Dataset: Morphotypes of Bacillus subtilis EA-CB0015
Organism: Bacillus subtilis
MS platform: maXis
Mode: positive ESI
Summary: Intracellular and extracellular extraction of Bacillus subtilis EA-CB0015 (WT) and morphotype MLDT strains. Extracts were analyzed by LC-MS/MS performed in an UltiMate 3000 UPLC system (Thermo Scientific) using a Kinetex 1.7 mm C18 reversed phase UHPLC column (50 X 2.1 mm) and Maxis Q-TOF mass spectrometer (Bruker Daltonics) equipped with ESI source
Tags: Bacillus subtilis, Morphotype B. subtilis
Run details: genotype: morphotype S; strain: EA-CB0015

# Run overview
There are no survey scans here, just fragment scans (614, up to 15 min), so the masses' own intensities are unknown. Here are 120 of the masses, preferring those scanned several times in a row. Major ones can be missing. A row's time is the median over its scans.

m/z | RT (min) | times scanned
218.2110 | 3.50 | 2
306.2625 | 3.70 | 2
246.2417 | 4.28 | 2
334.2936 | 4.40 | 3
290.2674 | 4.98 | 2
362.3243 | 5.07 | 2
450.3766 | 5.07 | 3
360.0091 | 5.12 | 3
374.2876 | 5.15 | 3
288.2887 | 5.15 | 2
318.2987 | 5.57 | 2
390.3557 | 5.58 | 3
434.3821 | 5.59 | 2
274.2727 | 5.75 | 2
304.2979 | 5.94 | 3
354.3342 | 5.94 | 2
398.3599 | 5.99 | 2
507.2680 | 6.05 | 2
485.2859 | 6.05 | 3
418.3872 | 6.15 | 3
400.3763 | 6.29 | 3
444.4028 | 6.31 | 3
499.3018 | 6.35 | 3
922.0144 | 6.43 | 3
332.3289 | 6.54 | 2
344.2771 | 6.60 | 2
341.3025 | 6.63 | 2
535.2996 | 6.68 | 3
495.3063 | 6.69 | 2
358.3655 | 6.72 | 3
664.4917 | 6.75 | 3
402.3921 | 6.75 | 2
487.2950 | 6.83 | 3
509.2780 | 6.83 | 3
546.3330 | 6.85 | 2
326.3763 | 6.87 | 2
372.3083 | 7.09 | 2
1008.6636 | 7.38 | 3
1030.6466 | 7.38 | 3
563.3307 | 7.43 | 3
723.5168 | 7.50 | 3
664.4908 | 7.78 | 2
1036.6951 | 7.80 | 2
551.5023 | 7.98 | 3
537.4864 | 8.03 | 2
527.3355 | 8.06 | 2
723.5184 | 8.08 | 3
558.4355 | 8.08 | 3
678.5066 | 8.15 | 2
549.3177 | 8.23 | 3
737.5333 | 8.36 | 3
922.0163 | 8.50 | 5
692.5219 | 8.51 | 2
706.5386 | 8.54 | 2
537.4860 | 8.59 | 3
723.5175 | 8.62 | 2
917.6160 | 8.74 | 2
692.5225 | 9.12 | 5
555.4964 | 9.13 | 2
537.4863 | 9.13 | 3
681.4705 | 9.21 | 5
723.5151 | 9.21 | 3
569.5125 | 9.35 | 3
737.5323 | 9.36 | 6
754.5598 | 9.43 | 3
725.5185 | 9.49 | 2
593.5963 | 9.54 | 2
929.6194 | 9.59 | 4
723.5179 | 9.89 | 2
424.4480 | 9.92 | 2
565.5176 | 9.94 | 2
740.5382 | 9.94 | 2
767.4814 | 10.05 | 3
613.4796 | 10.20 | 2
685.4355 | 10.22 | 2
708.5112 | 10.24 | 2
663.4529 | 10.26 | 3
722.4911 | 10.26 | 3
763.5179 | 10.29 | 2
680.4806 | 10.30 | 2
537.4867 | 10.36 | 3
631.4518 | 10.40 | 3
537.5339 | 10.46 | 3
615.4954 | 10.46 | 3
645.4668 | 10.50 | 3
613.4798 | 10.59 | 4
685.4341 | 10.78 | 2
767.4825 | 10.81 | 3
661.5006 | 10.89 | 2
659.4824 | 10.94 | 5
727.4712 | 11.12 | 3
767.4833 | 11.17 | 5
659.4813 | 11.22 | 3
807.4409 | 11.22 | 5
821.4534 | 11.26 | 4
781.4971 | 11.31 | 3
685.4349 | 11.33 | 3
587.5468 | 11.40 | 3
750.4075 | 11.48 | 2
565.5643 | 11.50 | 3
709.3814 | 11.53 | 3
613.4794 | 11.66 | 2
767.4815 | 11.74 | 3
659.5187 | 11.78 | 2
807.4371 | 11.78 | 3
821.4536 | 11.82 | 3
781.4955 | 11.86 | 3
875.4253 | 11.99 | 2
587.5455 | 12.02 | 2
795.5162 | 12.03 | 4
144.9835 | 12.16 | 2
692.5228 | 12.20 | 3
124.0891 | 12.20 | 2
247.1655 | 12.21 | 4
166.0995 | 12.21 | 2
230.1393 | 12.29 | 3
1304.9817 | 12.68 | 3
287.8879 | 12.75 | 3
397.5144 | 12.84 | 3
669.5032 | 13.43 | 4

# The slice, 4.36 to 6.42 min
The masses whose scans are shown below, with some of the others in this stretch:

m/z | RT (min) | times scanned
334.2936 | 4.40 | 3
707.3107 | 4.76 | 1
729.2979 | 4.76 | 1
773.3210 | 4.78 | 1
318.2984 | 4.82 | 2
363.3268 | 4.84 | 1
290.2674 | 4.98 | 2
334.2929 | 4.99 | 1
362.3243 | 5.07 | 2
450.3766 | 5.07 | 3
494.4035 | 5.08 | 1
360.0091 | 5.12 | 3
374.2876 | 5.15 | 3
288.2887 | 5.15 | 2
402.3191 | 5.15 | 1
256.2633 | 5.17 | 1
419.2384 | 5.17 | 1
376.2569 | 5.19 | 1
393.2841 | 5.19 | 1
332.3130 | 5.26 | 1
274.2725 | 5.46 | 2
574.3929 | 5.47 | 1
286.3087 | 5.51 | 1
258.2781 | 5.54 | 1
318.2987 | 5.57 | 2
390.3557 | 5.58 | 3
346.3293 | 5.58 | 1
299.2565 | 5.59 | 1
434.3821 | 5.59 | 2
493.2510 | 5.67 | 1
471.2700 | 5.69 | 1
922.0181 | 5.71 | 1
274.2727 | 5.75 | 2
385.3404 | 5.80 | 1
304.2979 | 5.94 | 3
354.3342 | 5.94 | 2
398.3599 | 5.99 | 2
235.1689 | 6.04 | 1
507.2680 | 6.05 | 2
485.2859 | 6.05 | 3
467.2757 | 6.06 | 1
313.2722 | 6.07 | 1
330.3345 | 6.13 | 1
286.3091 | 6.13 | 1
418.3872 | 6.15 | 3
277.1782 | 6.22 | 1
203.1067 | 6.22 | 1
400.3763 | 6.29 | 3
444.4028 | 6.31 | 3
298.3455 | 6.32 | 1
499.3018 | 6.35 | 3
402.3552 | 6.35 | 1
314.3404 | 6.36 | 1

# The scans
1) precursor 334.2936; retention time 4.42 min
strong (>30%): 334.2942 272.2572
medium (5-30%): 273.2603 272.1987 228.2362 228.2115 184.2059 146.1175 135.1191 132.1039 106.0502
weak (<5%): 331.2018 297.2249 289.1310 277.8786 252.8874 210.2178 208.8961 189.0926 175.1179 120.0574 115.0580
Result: Low-mass fragments fit 106.0502 C3H8NO3+. Ranked ion formulas (unconfirmed): C18H40NO4+ 0.30.

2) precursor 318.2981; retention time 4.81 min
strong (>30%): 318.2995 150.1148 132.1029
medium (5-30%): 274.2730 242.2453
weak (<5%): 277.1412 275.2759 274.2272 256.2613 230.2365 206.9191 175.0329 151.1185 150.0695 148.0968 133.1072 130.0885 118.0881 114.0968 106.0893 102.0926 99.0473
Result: Best ion formula, uncertain: C18H40NO3+. Possibly formed in the source. Estimated probability 0.76.
Peak formulas, by exact mass:
- 102.0926 = C5H12NO+
- 132.1029 = C6H14NO2+
- 148.0968 = C6H14NO3+
- 274.2730 = C16H36NO2+
- 318.2995 = C18H40NO3+ precursor

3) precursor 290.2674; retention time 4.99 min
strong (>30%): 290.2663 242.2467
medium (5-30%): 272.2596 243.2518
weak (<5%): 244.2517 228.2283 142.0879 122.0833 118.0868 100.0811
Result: Ion C16H36NO3+, likely [M+H]+ of C16H35NO3; structure open. Estimated probability 0.80.
Peak formulas, by exact mass:
- 118.0868 = C5H12NO2+
- 242.2467 = C15H32NO+
- 272.2596 = C16H34NO2+
Structure candidates for C16H35NO3 [M+H]+, most likely first:
- N,N-bis(2-hydroxyethyl)dodecan-1-amine oxide, CCCCCCCCCCCC[N+]([O-])(CCO)CCO, p=0.46
- none of these, p=0.54

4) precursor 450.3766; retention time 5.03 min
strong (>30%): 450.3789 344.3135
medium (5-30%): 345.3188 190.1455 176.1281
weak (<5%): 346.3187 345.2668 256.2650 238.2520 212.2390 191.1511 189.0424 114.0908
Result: Best ion formula, uncertain: C24H52NO6+. This scan alone may not settle the call.

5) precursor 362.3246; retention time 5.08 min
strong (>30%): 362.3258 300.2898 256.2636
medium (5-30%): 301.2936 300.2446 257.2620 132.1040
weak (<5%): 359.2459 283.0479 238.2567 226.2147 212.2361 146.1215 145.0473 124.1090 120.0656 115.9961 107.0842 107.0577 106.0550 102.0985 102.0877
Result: Best ion formula, uncertain: C20H44NO4+. This scan alone may not settle the call. Estimated probability 0.78.
Peak formulas, by exact mass:
- 256.2636 = C16H34NO+
- 300.2898 = C18H38NO2+
- 362.3258 = C20H44NO4+ precursor

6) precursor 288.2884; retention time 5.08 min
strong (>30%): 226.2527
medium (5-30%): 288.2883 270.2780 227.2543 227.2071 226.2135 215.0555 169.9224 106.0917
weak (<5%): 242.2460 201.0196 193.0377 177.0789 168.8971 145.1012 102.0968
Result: Ion C17H38NO2+, likely [M+H]+ of C17H37NO2; structure open. Estimated probability 0.76.
Peak formulas, by exact mass:
- 226.2527 = C15H32N+
- 270.2780 = C17H36NO+
- 288.2883 = C17H38NO2+ precursor
Structure candidates for C17H37NO2 [M+H]+, most likely first:
- CCCCCCCCCCCCCNCCOCCO (in silico), p=0.12
- none of these, p=0.88

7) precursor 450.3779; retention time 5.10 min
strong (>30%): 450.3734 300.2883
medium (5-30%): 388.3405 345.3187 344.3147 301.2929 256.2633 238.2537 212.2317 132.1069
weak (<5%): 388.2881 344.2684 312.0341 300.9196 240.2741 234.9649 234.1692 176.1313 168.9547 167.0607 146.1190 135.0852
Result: Ion C24H52NO6+, likely [M+H]+ of C24H51NO6; structure open. Estimated probability 0.83.
Peak formulas, by exact mass:
- 146.1190 = C7H16NO2+
- 238.2537 = C16H32N+
- 256.2633 = C16H34NO+
- 300.2883 = C18H38NO2+
- 344.3147 = C20H42NO3+
- 388.3405 = C22H46NO4+
Structure candidates for C24H51NO6 [M+H]+, most likely first:
- CCCCCCCCCCCCN(CCOCCO)CCOCCOCCOCCO (in silico), p=0.16
- CCCCCCCCCCCCN(CCOCCOCCO)CCOCCOCCO, p=0.08
- none of these, p=0.76

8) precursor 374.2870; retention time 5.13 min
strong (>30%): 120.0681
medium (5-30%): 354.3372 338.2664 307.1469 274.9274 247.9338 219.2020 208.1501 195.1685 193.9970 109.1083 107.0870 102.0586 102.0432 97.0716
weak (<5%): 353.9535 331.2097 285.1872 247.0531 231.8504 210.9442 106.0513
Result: The ion is C20H40NO5+. This scan alone may not settle the call. Much of the strong signal is not assigned to this ion.

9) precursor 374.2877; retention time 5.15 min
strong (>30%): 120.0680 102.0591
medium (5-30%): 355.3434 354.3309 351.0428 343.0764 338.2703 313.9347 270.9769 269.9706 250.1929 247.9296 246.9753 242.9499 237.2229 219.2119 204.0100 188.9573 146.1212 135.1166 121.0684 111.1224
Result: Best ion formula, uncertain: C20H40NO5+. Much of the strong signal is not assigned to this ion.

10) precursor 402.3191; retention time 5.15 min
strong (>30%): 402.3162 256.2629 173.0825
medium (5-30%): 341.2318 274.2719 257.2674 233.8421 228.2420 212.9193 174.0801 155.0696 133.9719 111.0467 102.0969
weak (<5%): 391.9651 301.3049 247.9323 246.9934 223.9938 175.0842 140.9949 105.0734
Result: Neutral losses: C6H10O4 to 256.2629. Ranked ion formulas (unconfirmed): C22H44NO5+ 0.18.

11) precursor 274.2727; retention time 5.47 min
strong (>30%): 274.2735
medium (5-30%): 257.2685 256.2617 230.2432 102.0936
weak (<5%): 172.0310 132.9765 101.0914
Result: Best ion formula, uncertain: C16H36NO2+. This scan alone may not settle the call.

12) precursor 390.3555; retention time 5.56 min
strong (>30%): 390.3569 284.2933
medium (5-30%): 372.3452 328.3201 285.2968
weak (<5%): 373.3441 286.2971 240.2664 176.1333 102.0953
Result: Tentatively CCCCCCCCCCCCCCN(CCOCCO)CCOCCO or a related isomer (C22H47NO4, [M+H]+). Estimated probability 0.51.
Peak formulas, by exact mass:
- 284.2933 = C18H38NO+
- 328.3201 = C20H42NO2+
- 372.3452 = C22H46NO3+
- 390.3569 = C22H48NO4+ precursor

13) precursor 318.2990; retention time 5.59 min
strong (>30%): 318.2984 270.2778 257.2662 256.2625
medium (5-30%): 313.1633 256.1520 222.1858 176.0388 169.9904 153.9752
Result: Ion C18H40NO3+, likely [M+H]+ of C18H39NO3; structure open. Estimated probability 0.74.
Peak formulas, by exact mass:
- 256.2625 = C16H34NO+
- 270.2778 = C17H36NO+
- 318.2984 = C18H40NO3+ precursor

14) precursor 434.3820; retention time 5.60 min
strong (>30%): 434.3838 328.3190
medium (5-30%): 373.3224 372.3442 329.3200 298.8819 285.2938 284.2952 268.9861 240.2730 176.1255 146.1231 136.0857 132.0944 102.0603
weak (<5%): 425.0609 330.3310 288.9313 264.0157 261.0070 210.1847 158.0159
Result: Ion C24H52NO5+, likely [M+H]+ of C24H51NO5; structure open. This scan alone may not settle the call. Estimated probability 0.86.
Peak formulas, by exact mass:
- 210.1847 = C13H24NO+
- 284.2952 = C18H38NO+
- 328.3190 = C20H42NO2+
- 434.3838 = C24H52NO5+ precursor

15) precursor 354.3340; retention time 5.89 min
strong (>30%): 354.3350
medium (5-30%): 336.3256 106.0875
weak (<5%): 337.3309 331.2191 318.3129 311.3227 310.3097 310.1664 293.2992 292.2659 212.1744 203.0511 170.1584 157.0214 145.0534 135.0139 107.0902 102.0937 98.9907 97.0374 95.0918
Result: Best ion formula, uncertain: C22H44NO2+. This scan alone may not settle the call. Estimated probability 0.71.
Peak formulas, by exact mass:
- 106.0875 = C4H12NO2+
- 292.2659 = C19H34NO+
- 310.3097 = C20H40NO+
- 336.3256 = C22H42NO+
- 354.3350 = C22H44NO2+ precursor

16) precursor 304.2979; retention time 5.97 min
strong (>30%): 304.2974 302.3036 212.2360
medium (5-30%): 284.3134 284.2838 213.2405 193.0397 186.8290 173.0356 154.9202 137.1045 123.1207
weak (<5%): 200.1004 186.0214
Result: Best ion formula, uncertain: C21H38N+. Estimated probability 0.63.
Peak formulas, by exact mass:
- 212.2360 = C14H30N+
- 304.2974 = C21H38N+ precursor

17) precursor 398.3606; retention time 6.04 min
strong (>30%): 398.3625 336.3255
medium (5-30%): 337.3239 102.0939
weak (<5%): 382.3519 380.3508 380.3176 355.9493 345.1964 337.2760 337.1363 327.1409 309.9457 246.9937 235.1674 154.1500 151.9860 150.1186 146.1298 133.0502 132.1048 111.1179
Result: Best ion formula, uncertain: C24H48NO3+. This scan alone may not settle the call. Estimated probability 0.80.
Peak formulas, by exact mass:
- 111.1179 = C8H15+
- 336.3255 = C22H42NO+
- 380.3508 = C24H46NO2+
- 398.3625 = C24H48NO3+ precursor

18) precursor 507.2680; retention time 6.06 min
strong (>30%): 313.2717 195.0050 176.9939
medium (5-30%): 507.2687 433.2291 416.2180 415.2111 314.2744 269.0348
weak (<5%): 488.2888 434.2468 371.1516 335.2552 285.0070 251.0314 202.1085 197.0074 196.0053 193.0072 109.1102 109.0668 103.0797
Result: Probably LPG 16:0, C22H45O9P, as [M+Na]+. Estimated probability 0.81.
Peak formulas, by exact mass:
- 415.2111 = C17H36O9P+
- 507.2687 = C22H45NaO9P+ precursor

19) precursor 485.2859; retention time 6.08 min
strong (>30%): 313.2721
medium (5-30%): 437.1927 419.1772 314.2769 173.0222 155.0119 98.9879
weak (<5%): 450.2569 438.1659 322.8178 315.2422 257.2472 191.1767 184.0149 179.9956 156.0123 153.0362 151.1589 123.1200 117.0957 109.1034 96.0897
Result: Comes out with scan 18, and together they fit one molecule, C22H45O9P, as [M+Na]+ there and [M+H]+ here. Probably LPG 16:0, C22H45O9P, as [M+H]+. Estimated probability 0.85.
Peak formulas, by exact mass:
- 173.0222 = C3H10O6P+
- 313.2721 = C19H37O3+

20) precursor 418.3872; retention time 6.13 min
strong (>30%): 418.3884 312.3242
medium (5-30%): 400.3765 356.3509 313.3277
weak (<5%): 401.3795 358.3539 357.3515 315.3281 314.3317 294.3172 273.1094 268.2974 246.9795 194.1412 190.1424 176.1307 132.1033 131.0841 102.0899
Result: Tentatively CCCCCCCCCCCCCCCCN(CCOCCO)CCOCCO or a related isomer (C24H51NO4, [M+H]+). Estimated probability 0.62. Likely class: Organonitrogen compounds. This scan alone may not settle the call.
Peak formulas, by exact mass:
- 312.3242 = C20H42NO+
- 356.3509 = C22H46NO2+
- 400.3765 = C24H50NO3+
- 418.3884 = C24H52NO4+ precursor

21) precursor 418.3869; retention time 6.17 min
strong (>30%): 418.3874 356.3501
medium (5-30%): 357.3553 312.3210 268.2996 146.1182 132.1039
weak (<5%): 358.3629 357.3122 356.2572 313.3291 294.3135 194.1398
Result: Tentatively CCCCCCCCCCCCCCCCN(CCOCCO)CCOCCO or a related isomer (C24H51NO4, [M+H]+). Estimated probability 0.68. Likely class: Organonitrogen compounds.
Peak formulas, by exact mass:
- 146.1182 = C7H16NO2+
- 268.2996 = C18H38N+
- 356.3501 = C22H46NO2+
- 418.3874 = C24H52NO4+ precursor

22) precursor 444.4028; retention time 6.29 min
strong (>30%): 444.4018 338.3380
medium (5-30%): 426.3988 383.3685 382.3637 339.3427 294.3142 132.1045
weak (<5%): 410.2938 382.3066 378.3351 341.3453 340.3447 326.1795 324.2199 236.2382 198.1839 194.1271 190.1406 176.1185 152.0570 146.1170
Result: The ion is C26H54NO4+. This scan alone may not settle the call.

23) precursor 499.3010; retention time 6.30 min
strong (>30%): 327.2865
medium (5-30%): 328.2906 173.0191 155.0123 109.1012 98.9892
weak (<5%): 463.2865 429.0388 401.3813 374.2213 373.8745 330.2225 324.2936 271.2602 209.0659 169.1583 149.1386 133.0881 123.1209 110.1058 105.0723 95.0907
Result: The ion is C23H48O9P+. This scan alone may not settle the call.

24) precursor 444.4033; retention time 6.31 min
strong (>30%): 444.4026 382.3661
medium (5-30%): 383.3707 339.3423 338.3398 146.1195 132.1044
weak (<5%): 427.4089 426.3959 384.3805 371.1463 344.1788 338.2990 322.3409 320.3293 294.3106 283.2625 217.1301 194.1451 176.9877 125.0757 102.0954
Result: Tentatively CCCCCCCCC=CCCCCCCCCN(CCOCCO)CCOCCO or a related isomer (C26H53NO4, [M+H]+). This scan alone may not settle the call. Estimated probability 0.61.
Peak formulas, by exact mass:
- 338.3398 = C22H44NO+
- 382.3661 = C24H48NO2+
- 444.4026 = C26H54NO4+ precursor

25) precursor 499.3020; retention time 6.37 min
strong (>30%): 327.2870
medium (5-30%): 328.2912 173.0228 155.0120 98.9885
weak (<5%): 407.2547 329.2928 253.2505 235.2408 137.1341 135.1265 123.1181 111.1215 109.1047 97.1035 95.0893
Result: The ion is C23H48O9P+. This scan alone may not settle the call.

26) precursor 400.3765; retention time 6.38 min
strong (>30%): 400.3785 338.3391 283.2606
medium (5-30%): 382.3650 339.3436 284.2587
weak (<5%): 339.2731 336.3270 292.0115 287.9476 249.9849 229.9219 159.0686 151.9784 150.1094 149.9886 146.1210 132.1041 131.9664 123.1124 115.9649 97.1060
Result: The ion is C24H50NO3+. This scan alone may not settle the call.

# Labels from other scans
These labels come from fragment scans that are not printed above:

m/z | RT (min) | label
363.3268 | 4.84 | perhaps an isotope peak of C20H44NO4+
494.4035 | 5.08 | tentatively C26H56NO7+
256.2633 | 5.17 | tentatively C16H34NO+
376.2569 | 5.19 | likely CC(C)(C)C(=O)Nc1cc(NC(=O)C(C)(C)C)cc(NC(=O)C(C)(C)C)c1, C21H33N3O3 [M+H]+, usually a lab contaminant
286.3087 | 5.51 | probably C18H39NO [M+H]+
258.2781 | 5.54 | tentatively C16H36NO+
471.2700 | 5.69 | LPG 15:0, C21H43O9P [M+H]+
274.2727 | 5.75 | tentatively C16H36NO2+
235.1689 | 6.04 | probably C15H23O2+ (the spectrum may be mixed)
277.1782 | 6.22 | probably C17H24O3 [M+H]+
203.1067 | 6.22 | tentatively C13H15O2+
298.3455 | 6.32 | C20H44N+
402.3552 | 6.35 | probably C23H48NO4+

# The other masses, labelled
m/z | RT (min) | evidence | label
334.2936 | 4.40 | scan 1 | unknown
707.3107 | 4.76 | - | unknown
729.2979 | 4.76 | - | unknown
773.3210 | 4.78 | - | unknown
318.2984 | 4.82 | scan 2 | tentatively C18H40NO3+
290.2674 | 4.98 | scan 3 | probably C16H35NO3 [M+H]+
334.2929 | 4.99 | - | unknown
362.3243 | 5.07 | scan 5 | tentatively C20H44NO4+
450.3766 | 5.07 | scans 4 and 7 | probably C24H51NO6 [M+H]+
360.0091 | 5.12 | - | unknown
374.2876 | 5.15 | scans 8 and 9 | probably C20H40NO5+ (the spectrum may be mixed)
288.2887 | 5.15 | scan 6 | probably C17H37NO2 [M+H]+
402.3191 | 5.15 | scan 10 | unknown
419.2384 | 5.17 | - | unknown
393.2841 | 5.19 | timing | probably [M+NH4]+ of the molecule that gives 376.2569 (C21H33N3O3), usually a lab contaminant
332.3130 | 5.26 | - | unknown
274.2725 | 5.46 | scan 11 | tentatively C16H36NO2+
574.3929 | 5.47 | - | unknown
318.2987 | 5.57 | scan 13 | probably C18H39NO3 [M+H]+
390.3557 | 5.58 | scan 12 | tentatively CCCCCCCCCCCCCCN(CCOCCO)CCOCCO or an isomer, C22H47NO4 [M+H]+, usually a lab contaminant
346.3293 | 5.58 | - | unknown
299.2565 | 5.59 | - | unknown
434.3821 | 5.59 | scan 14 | probably C24H51NO5 [M+H]+
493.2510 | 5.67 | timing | probably [M+Na]+ of the molecule that gives 471.2700 (LPG 15:0)
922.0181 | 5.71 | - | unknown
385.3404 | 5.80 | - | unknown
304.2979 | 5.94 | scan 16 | tentatively C21H38N+
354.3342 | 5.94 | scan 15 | tentatively C22H44NO2+
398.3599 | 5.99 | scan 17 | tentatively C24H48NO3+
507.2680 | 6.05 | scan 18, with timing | probably [M+Na]+ of the molecule that gives 485.2859 (likely LPG 16:0)
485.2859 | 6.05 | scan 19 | likely LPG 16:0, C22H45O9P [M+H]+
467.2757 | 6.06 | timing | probably [M+H-H2O]+ of the molecule that gives 485.2859 (likely LPG 16:0)
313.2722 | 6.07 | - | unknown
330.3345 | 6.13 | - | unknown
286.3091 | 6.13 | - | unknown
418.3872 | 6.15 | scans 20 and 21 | tentatively CCCCCCCCCCCCCCCCN(CCOCCO)CCOCCO or an isomer, C24H51NO4 [M+H]+, usually a lab contaminant
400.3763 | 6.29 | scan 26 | probably C24H50NO3+
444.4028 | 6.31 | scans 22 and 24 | tentatively CCCCCCCCC=CCCCCCCCCN(CCOCCO)CCOCCO or an isomer, C26H53NO4 [M+H]+, usually a lab contaminant
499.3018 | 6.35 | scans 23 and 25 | probably C23H48O9P+
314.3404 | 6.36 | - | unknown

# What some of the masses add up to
- At 5.19 min, 2 masses probably come from one molecule, likely CC(C)(C)C(=O)Nc1cc(NC(=O)C(C)(C)C)cc(NC(=O)C(C)(C)C)c1 (C21H33N3O3), usually a lab contaminant: 376.2569 [M+H]+ and 393.2841 [M+NH4]+.
- At 5.69 min, 2 masses probably come from one molecule, LPG 15:0 (C21H43O9P): 471.2700 [M+H]+ and 493.2510 [M+Na]+.
- At 6.05 min, 3 masses probably come from one molecule, likely LPG 16:0 (C22H45O9P): 485.2859 [M+H]+, 507.2680 [M+Na]+ and 467.2757 [M+H-H2O]+.